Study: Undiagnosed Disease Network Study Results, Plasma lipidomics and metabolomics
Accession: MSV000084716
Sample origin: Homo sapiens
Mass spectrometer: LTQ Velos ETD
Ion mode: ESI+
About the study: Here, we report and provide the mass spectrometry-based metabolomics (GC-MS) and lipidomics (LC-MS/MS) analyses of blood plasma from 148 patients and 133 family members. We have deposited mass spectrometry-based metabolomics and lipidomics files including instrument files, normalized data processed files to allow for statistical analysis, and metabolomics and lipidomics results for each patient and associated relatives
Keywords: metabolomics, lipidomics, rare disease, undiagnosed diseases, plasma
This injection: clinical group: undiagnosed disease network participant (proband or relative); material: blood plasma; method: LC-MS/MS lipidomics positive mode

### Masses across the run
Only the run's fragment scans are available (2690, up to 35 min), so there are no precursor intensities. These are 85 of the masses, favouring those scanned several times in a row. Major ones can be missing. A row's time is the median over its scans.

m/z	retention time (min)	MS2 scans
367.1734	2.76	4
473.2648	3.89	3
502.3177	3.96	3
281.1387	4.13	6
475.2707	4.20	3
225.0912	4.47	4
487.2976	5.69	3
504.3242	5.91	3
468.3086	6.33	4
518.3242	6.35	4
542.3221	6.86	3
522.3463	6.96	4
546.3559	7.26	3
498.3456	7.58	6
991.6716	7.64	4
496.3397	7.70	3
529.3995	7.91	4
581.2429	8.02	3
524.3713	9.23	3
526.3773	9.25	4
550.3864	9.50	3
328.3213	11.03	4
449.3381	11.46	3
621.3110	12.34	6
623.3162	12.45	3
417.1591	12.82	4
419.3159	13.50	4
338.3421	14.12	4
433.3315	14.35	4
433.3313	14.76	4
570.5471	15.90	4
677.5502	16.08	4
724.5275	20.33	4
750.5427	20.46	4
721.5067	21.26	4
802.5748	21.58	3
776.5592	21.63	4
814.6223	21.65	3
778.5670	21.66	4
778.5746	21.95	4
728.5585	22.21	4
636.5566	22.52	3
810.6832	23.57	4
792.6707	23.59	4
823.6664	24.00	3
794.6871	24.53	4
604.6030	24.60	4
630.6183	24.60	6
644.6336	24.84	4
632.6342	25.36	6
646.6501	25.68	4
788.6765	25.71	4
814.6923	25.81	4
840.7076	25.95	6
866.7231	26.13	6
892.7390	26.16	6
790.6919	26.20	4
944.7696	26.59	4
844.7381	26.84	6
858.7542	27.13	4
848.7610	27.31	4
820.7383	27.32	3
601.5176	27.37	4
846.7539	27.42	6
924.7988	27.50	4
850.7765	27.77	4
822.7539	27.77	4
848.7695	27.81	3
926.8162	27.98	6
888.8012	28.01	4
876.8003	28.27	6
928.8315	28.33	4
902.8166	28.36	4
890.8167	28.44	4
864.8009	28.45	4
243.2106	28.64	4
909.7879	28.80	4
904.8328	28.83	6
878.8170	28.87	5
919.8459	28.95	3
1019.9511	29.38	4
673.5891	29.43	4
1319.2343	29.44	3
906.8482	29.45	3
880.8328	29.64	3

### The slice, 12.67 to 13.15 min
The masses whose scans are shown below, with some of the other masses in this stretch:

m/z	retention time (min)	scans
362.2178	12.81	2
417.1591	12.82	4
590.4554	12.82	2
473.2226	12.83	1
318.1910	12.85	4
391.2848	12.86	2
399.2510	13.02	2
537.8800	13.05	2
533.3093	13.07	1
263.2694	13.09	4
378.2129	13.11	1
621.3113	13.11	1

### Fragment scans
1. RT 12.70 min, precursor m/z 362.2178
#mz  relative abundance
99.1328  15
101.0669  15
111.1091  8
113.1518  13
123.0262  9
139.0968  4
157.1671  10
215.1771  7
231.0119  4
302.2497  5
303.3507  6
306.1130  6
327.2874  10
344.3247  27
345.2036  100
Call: Ion formula C17H32NO7+; adduct and structure open. This scan alone may not settle the call.

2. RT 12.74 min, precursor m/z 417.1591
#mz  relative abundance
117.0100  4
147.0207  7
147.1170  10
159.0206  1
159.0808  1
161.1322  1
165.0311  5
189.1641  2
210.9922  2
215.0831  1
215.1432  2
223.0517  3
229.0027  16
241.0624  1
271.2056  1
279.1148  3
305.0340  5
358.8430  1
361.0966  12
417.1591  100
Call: C19H31O6P2+; most likely C19H30O6P2 as [M+H]+. No structure assigned.
Annotated peaks:
147.0207: C5H8O3P+
147.1170: C11H15+
159.0206: C6H8O3P+
159.0808: C11H11O+
161.1322: C12H17+
189.1641: C14H21+
210.9922: C5H9O5P2+
215.0831: C10H16O3P+
215.1432: C15H19O+
223.0517: C11H12O3P+
229.0027: C5H11O6P2+
279.1148: C15H20O3P+
305.0340: C11H15O6P2+
361.0966: C15H23O6P2+
417.1591: precursor
Chance of each structure for C19H30O6P2 [M+H]+:
CC(C)(C)c1ccc(OP2OCC3(COP(O)OC3)CO2)c(C(C)(C)C)c1, p=0.51
other, p=0.49

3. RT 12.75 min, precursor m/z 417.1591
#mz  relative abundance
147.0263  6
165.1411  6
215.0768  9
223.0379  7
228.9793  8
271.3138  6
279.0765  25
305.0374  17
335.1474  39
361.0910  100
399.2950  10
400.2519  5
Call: Tentative composition C19H31O6P2+. This scan alone may not settle the call.

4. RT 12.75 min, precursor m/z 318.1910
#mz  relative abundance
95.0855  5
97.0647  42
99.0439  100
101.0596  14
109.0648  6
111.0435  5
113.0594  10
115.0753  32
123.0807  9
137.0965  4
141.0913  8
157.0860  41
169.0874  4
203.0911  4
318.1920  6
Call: C15H28NO6+; most likely C15H24O6 as [M+NH4]+. No structure assigned.
Annotated peaks:
95.0855: C7H11+
97.0647: C6H9O+
99.0439: C5H7O2+
101.0596: C5H9O2+
109.0648: C7H9O+
111.0435: C6H7O2+
113.0594: C6H9O2+
115.0753: C6H11O2+
123.0807: C8H11O+
137.0965: C9H13O+
141.0913: C8H13O2+
157.0860: C8H13O3+
203.0911: C9H15O5+
318.1920: precursor
Chance of each structure for C15H24O6 [M+NH4]+:
CC=COC1C(C2COC(C)(C)O2)OC2OC(C)(C)OC21, p=0.11
other, p=0.89

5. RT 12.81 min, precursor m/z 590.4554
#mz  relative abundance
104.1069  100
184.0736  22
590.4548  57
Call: Tentatively the lipid LPC O-24:2 (C32H64NO6P, [M+H]+).
Annotated peaks:
104.1069: C5H14NO+
184.0736: C5H15NO4P+
590.4548: precursor

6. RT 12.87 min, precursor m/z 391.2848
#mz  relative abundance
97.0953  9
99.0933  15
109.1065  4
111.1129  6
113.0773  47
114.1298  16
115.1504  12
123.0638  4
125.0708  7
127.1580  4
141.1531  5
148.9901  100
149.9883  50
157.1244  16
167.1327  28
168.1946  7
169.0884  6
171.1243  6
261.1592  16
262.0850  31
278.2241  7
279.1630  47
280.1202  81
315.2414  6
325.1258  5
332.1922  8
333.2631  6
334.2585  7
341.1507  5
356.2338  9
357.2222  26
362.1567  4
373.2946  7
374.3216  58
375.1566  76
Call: Tentative composition C24H39O4+. This scan alone may not settle the call. Much of the strong signal is not assigned to this ion.

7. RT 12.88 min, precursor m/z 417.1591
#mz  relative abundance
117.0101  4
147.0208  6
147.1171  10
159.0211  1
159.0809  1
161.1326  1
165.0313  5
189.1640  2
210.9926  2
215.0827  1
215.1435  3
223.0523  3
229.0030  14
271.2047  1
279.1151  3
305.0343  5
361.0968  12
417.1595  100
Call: C19H31O6P2+; most likely C19H30O6P2 as [M+H]+. No structure assigned.
Annotated peaks:
147.0208: C5H8O3P+
147.1171: C11H15+
159.0211: C6H8O3P+
159.0809: C11H11O+
161.1326: C12H17+
189.1640: C14H21+
210.9926: C5H9O5P2+
215.0827: C10H16O3P+
215.1435: C15H19O+
223.0523: C11H12O3P+
229.0030: C5H11O6P2+
279.1151: C15H20O3P+
305.0343: C11H15O6P2+
361.0968: C15H23O6P2+
417.1595: precursor
Chance of each structure for C19H30O6P2 [M+H]+:
CC(C)(C)c1ccc(OP2OCC3(COP(O)OC3)CO2)c(C(C)(C)C)c1, p=0.51
other, p=0.49

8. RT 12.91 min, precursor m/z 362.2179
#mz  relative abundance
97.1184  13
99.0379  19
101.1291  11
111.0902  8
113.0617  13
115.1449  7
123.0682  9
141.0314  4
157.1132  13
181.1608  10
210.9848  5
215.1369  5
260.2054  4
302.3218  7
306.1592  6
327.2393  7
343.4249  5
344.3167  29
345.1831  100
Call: Ion formula C17H32NO7+; adduct and structure open. This scan alone may not settle the call.

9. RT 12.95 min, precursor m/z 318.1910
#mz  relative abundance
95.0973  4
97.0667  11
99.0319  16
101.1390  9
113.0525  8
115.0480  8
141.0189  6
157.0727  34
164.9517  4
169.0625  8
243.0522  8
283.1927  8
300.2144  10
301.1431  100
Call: Ion formula C15H28NO6+; adduct and structure open. This scan alone may not settle the call. Much of the strong signal is not assigned to this ion.

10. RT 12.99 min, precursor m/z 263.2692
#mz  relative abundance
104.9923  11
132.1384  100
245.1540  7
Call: Tentative composition C14H35N2O2+.
Annotated peaks:
132.1384: C7H18NO+

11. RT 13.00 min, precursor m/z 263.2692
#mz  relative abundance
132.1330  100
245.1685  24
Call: Tentative composition C14H35N2O2+. This scan alone may not settle the call. Much of the strong signal is not assigned to this ion.

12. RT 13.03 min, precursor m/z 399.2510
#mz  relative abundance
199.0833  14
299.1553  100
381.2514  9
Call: Ion formula C18H40O7P+; adduct and structure open. This scan alone may not settle the call. Much of the strong signal is not assigned to this ion.

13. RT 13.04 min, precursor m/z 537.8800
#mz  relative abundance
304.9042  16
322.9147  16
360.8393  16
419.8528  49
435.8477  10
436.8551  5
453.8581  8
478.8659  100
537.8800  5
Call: Reads as inorganic or metal-containing ion.

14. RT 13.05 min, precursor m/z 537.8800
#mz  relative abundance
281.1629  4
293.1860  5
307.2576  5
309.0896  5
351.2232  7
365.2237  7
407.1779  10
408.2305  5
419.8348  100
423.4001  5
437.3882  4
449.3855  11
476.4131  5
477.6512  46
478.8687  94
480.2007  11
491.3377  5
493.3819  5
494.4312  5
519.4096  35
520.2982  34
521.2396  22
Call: Tentative composition C21H10BrKNO5S2+. This scan alone may not settle the call.

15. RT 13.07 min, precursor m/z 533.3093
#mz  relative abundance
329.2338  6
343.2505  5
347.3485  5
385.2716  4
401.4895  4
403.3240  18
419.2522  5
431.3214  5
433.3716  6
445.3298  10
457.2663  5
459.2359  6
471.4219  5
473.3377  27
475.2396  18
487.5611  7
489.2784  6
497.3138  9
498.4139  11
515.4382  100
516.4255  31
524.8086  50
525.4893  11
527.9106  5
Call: Tentative composition C28H46NaO8+. This scan alone may not settle the call.

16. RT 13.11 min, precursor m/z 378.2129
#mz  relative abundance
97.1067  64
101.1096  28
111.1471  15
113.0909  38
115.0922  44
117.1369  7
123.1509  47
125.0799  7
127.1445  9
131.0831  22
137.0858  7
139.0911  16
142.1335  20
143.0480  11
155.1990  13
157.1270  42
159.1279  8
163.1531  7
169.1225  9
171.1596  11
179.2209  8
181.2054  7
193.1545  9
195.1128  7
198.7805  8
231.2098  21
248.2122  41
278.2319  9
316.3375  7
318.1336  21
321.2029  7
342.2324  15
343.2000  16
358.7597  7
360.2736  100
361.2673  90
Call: Tentative composition C17H32NO8+. This scan alone may not settle the call. Much of the strong signal is not assigned to this ion.

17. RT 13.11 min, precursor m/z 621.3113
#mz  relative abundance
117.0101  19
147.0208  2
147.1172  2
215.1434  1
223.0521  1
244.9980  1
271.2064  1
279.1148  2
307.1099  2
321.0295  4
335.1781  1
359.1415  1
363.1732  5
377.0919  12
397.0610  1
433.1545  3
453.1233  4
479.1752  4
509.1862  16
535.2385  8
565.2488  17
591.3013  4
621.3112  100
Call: C33H51O7P2+; most likely C33H50O7P2 as [M+H]+. No structure assigned. Likely class: Benzene and substituted derivatives. This scan alone may not settle the call.
Annotated peaks:
147.0208: C5H8O3P+
147.1172: C11H15+
215.1434: C15H19O+
223.0521: C11H12O3P+
244.9980: C5H11O7P2+
271.2064: C19H27O+
279.1148: C15H20O3P+
307.1099: C16H20O4P+
321.0295: C11H15O7P2+
335.1781: C19H28O3P+
359.1415: C20H24O4P+
363.1732: C20H28O4P+
377.0919: C15H23O7P2+
397.0610: C17H19O7P2+
433.1545: C19H31O7P2+
453.1233: C21H27O7P2+
479.1752: C24H33O6P2+
509.1862: C25H35O7P2+
535.2385: C28H41O6P2+
565.2488: C29H43O7P2+
591.3013: C32H49O6P2+
621.3112: precursor
Chance of each structure for C33H50O7P2 [M+H]+:
CC(C)(C)c1ccc(OP2OCC3(CO2)COP(=O)(Oc2ccc(C(C)(C)C)cc2C(C)(C)C)OC3)c(C(C)(C)C)c1, p=0.29
CC(C)(C)c1ccc(OP2(=O)OCC3(CO2)COP(=O)(c2ccc(C(C)(C)C)cc2C(C)(C)C)OC3)c(C(C)(C)C)c1 (in silico), p=0.03
other, p=0.68

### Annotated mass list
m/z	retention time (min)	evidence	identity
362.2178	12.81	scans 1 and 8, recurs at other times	probably C17H32NO7+ (perhaps background, or a peak's tail)
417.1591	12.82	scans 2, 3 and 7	probably C19H30O6P2 [M+H]+
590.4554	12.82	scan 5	tentatively LPC O-24:2, C32H64NO6P [M+H]+
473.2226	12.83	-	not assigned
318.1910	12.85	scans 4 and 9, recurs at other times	probably C15H24O6 [M+NH4]+ (perhaps background, or a peak's tail)
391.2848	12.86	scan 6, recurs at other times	tentatively C24H39O4+ (the spectrum may be mixed) (perhaps background, or a peak's tail)
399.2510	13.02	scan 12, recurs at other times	probably C18H40O7P+ (the spectrum may be mixed) (perhaps background, or a peak's tail)
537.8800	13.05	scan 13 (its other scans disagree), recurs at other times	probably an inorganic or metal-containing ion (perhaps background, or a peak's tail)
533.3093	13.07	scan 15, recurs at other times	tentatively C28H46NaO8+ (perhaps background, or a peak's tail)
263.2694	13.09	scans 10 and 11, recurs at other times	tentatively C14H35N2O2+ (perhaps background, or a peak's tail)
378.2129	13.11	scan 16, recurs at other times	tentatively C17H32NO8+ (the spectrum may be mixed) (perhaps background, or a peak's tail)
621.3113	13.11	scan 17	probably C33H50O7P2 [M+H]+